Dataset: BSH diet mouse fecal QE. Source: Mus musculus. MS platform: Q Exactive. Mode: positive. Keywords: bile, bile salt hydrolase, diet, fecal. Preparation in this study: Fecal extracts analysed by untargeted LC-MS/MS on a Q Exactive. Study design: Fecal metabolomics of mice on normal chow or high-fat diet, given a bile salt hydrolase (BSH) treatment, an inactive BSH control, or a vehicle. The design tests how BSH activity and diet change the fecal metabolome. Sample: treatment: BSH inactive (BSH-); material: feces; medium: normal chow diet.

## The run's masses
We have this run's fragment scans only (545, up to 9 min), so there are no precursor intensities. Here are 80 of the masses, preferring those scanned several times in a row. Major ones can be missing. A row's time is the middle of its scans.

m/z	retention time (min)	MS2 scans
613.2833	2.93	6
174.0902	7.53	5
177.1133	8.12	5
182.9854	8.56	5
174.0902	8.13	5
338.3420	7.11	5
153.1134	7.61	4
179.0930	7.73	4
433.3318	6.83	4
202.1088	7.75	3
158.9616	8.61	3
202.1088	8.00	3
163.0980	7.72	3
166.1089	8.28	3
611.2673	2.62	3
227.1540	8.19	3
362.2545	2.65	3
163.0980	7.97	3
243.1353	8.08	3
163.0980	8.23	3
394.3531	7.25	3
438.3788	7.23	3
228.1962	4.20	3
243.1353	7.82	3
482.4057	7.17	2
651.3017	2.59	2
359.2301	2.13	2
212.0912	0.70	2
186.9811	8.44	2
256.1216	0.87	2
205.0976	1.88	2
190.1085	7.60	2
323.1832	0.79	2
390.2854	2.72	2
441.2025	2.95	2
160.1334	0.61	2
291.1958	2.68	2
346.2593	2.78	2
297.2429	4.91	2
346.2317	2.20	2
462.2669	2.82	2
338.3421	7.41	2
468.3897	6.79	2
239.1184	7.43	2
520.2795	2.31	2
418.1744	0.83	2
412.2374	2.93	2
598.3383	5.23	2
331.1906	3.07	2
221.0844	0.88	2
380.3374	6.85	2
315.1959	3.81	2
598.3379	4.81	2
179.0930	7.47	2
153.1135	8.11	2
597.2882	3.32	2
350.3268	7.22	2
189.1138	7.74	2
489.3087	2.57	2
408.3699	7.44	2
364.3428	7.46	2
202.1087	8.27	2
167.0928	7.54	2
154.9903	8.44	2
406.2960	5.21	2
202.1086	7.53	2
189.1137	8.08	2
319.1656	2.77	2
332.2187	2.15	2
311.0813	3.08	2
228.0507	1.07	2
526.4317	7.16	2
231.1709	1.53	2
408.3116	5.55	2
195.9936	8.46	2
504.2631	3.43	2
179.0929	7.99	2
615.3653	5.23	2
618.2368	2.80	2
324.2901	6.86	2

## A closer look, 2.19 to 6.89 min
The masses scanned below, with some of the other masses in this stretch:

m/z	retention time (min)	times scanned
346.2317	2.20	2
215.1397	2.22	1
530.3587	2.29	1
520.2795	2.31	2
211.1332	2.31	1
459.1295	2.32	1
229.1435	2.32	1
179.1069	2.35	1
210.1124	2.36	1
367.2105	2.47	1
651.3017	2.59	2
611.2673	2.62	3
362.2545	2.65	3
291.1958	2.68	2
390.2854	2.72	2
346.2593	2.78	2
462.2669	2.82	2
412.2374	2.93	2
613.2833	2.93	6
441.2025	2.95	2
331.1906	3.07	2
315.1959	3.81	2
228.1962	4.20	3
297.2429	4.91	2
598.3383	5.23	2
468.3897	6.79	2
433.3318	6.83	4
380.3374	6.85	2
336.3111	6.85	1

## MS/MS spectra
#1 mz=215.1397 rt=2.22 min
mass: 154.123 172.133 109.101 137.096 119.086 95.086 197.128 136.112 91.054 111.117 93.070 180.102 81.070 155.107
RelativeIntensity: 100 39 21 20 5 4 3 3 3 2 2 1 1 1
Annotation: Ion formula C10H19N2O3+; adduct and structure open. Confidence 1.00.
Annotated peaks:
109.101 C8H13+
119.086 C9H11+
137.096 C9H13O+ (loss of CH6N2O2)
154.123 C9H16NO+ (loss of CH3NO2)
172.133 C9H18NO2+ (loss of HNCO)

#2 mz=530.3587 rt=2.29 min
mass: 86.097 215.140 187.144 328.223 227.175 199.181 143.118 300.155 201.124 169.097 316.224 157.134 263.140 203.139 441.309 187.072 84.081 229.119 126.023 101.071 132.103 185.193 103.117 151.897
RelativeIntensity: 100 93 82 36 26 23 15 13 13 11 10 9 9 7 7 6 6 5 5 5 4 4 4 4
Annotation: Fragments with one fitting formula: 169.097 C8H13N2O2+, 157.134 C8H17N2O+, 143.118 C7H15N2O+, 86.097 C5H12N+, 84.081 C5H10N+. Commonly read as 86.097 (leucine or isoleucine immonium), though other structures fit. Tentative formulas, best first: C30H48N3O5+ 0.14.

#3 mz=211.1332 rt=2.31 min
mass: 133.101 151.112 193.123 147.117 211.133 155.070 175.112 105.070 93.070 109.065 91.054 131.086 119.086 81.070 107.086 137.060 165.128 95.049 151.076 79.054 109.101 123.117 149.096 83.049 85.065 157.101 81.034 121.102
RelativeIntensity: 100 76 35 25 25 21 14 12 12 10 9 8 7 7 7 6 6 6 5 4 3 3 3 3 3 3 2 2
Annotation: [M+H]+, C12H18O3, CCC=CCC1C(=O)CCC1CC(=O)O, Jasmonic acid [level 2]. Belongs to Fatty Acyls.
Annotated peaks:
79.054 C6H7+
81.070 C6H9+
83.049 C5H7O+
85.065 C5H9O+
91.054 C7H7+
93.070 C7H9+
95.049 C6H7O+
105.070 C8H9+
107.086 C8H11+
109.065 C7H9O+
109.101 C8H13+
119.086 C9H11+ (loss of C3H8O3)
121.102 C9H13+ (loss of C3H6O3)
123.117 C9H15+ (loss of C3H4O3)
131.086 C10H11+
133.101 C10H13+ (loss of C2H6O3)
137.060 C8H9O2+ (loss of C4H10O)
147.117 C11H15+ (loss of CH2O2 + H2O)
149.096 C10H13O+ (loss of C2H6O2)
151.076 C9H11O2+ (loss of C3H8O)
151.112 C10H15O+ (*C1CCC(=O)C1CC=CCC)
155.070 C8H11O3+ (*CC1C(=O)CCC1CC(=O)O)
157.101 C12H13+ (loss of 3 H2O)
165.128 C11H17O+ (loss of CH2O2)
175.112 C12H15O+ (loss of 2 H2O)
193.123 C12H17O2+ (loss of H2O)
211.133 precursor

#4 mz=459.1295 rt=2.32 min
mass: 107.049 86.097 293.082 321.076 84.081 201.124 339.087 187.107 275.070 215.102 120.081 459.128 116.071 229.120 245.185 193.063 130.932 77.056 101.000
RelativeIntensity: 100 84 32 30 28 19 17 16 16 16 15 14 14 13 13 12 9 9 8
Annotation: Fragments with one fitting formula: 120.081 C8H10N+, 116.071 C5H10NO2+, 107.049 C7H7O+, 86.097 C5H12N+, 84.081 C5H10N+. Commonly read as 120.081 (phenylalanine immonium), 86.097 (leucine or isoleucine immonium), 84.081 (lysine or pipecolate immonium), though other structures fit.

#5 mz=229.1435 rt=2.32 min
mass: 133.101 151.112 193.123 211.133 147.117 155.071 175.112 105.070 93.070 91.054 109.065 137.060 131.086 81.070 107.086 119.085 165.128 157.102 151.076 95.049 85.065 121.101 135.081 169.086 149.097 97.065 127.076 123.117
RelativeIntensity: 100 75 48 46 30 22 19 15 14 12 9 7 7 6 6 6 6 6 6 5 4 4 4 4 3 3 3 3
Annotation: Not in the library, but it fragments like 12-hydroxyjasmonic acid (O=C(O)CC1CCC(=O)C1CC=CCCO) offset by +2.0157 = +H2. Likely C12H20O4, observed as [M+H]+. The formula is firmer than the structure.
Annotated peaks:
81.070 C6H9+
85.065 C5H9O+
91.054 C7H7+
93.070 C7H9+
95.049 C6H7O+
97.065 C6H9O+
105.070 C8H9+
107.086 C8H11+
109.065 C7H9O+
119.085 C9H11+
121.101 C9H13+
123.117 C9H15+
127.076 C7H11O2+
131.086 C10H11+
133.101 C10H13+
147.117 C11H15+
149.097 C10H13O+
151.076 C9H11O2+
151.112 C10H15O+ (loss of C2H6O3)
155.071 C8H11O3+ (loss of C4H10O)
165.128 C11H17O+ (loss of CH2O2 + H2O)
169.086 C9H13O3+ (loss of C3H8O)
175.112 C12H15O+ (loss of 3 H2O)
193.123 C12H17O2+ (loss of 2 H2O)
211.133 C12H19O3+ (loss of H2O)

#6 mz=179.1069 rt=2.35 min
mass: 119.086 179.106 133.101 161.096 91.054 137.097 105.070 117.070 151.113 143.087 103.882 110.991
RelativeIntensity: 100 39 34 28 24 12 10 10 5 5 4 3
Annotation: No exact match. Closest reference: 3-hydroxy-4,6-nonadienoic acid, CCC=CC=CC(O)CC(=O)O ([M+H-H2O]+ 153.0910), shifted by +26.0157 (+C2H2). Ion formula C11H15O2+. Reads as C2H2 more (two carbons and a double bond). The link is tentative.
Annotated peaks:
91.054 C7H7+ (loss of C4H8O2)
105.070 C8H9+ (loss of C3H6O2)
117.070 C9H9+ (loss of C2H6O2)
119.086 C9H11+ (loss of C2H4O2)
133.101 C10H13+ (loss of CH2O2)
137.097 C9H13O+ (loss of C2H2O)
143.087 C11H11+ (loss of 2 H2O)
161.096 C11H13O+ (loss of H2O)
179.106 precursor

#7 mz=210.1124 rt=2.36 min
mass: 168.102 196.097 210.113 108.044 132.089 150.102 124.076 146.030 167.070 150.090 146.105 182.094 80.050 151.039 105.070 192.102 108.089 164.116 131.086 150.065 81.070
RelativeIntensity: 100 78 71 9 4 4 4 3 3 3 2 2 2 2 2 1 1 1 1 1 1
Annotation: Ion C11H16NO3+, likely [M+H]+ of C11H15NO3; structure open. Confidence 0.98. Class: Pyridines and derivatives.
Annotated peaks:
108.044 C6H6NO+
124.076 C7H10NO+ (loss of C4H6O2)
168.102 C9H14NO2+ (loss of C2H2O)
196.097 C10H14NO3+ (loss of CH2)
210.113 precursor

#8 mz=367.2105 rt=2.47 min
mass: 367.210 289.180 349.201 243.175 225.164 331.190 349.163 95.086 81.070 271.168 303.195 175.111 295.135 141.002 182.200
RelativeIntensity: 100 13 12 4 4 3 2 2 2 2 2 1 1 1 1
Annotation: Losses from the precursor: H2O to 349.201, 2 H2O to 331.190, CH2O2 + H2O to 303.195. Fragments with one fitting formula: 95.086 C7H11+, 81.070 C6H9+. Tentative formulas, best first: C19H28N4NaO2+ 0.17.

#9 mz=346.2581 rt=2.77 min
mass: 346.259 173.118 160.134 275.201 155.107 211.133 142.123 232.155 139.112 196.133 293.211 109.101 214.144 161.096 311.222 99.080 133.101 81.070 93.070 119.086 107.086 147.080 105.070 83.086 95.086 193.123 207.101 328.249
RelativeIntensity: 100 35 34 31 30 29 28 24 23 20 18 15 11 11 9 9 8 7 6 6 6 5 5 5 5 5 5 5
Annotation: Ion C18H36NO5+, likely [M+H]+ of C18H35NO5; structure open. Confidence 0.87.
Annotated peaks:
81.070 C6H9+
83.086 C6H11+
93.070 C7H9+
95.086 C7H11+
99.080 C6H11O+
105.070 C8H9+
107.086 C8H11+
109.101 C8H13+
119.086 C9H11+
133.101 C10H13+
139.112 C9H15O+
142.123 C8H16NO+
147.080 C10H11O+
155.107 C9H15O2+
160.134 C8H18NO2+
161.096 C11H13O+
173.118 C9H17O3+
214.144 C11H20NO3+
232.155 C11H22NO4+
275.201 C18H27O2+
293.211 C18H29O3+ (loss of 2 H2O + NH3)
311.222 C18H31O4+ (loss of H2O + NH3)
328.249 C18H34NO4+ (loss of H2O)
346.259 precursor

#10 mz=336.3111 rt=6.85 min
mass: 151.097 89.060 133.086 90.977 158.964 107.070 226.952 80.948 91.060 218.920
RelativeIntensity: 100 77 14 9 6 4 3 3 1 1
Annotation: Likely Triethylene Glycol Monododecyl Ether, CCCCCCCCCCCCOCCOCCOCCO or a close isomer (C18H38O4, [M+NH4]+). Confidence 0.78. Class: Organooxygen compounds.
Annotated peaks:
107.070 C4H11O3+
151.097 C6H15O4+

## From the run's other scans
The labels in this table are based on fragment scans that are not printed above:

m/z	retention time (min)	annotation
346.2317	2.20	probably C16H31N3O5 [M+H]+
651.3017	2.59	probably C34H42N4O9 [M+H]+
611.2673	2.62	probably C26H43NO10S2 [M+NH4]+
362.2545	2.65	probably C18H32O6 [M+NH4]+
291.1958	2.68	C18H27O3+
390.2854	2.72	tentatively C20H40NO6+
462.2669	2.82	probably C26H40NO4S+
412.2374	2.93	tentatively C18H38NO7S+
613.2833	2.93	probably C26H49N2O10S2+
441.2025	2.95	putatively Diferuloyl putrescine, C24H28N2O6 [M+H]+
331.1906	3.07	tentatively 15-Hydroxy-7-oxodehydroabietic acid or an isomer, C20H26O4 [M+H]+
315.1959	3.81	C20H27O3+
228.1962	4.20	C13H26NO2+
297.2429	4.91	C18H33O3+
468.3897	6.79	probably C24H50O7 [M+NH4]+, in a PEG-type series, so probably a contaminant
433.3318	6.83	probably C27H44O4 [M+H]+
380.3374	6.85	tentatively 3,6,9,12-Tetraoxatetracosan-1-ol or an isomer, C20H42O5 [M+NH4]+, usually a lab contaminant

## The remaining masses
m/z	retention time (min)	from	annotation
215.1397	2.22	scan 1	C10H19N2O3+
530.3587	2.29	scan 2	unknown
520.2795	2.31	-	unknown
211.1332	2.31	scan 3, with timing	putatively Jasmonic acid, C12H18O3 [M+H]+, though it may just be [M+H-H2O]+ of the molecule that gives 229.1435 (C12H20O4)
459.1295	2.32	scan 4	unknown
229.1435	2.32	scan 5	probably C12H20O4 [M+H]+
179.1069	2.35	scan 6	C11H15O2+
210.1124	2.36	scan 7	probably C11H15NO3 [M+H]+
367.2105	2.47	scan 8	unknown
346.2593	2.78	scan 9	probably C18H35NO5 [M+H]+
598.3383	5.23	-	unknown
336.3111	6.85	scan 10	likely Triethylene Glycol Monododecyl Ether or an isomer, C18H38O4 [M+NH4]+, usually a lab contaminant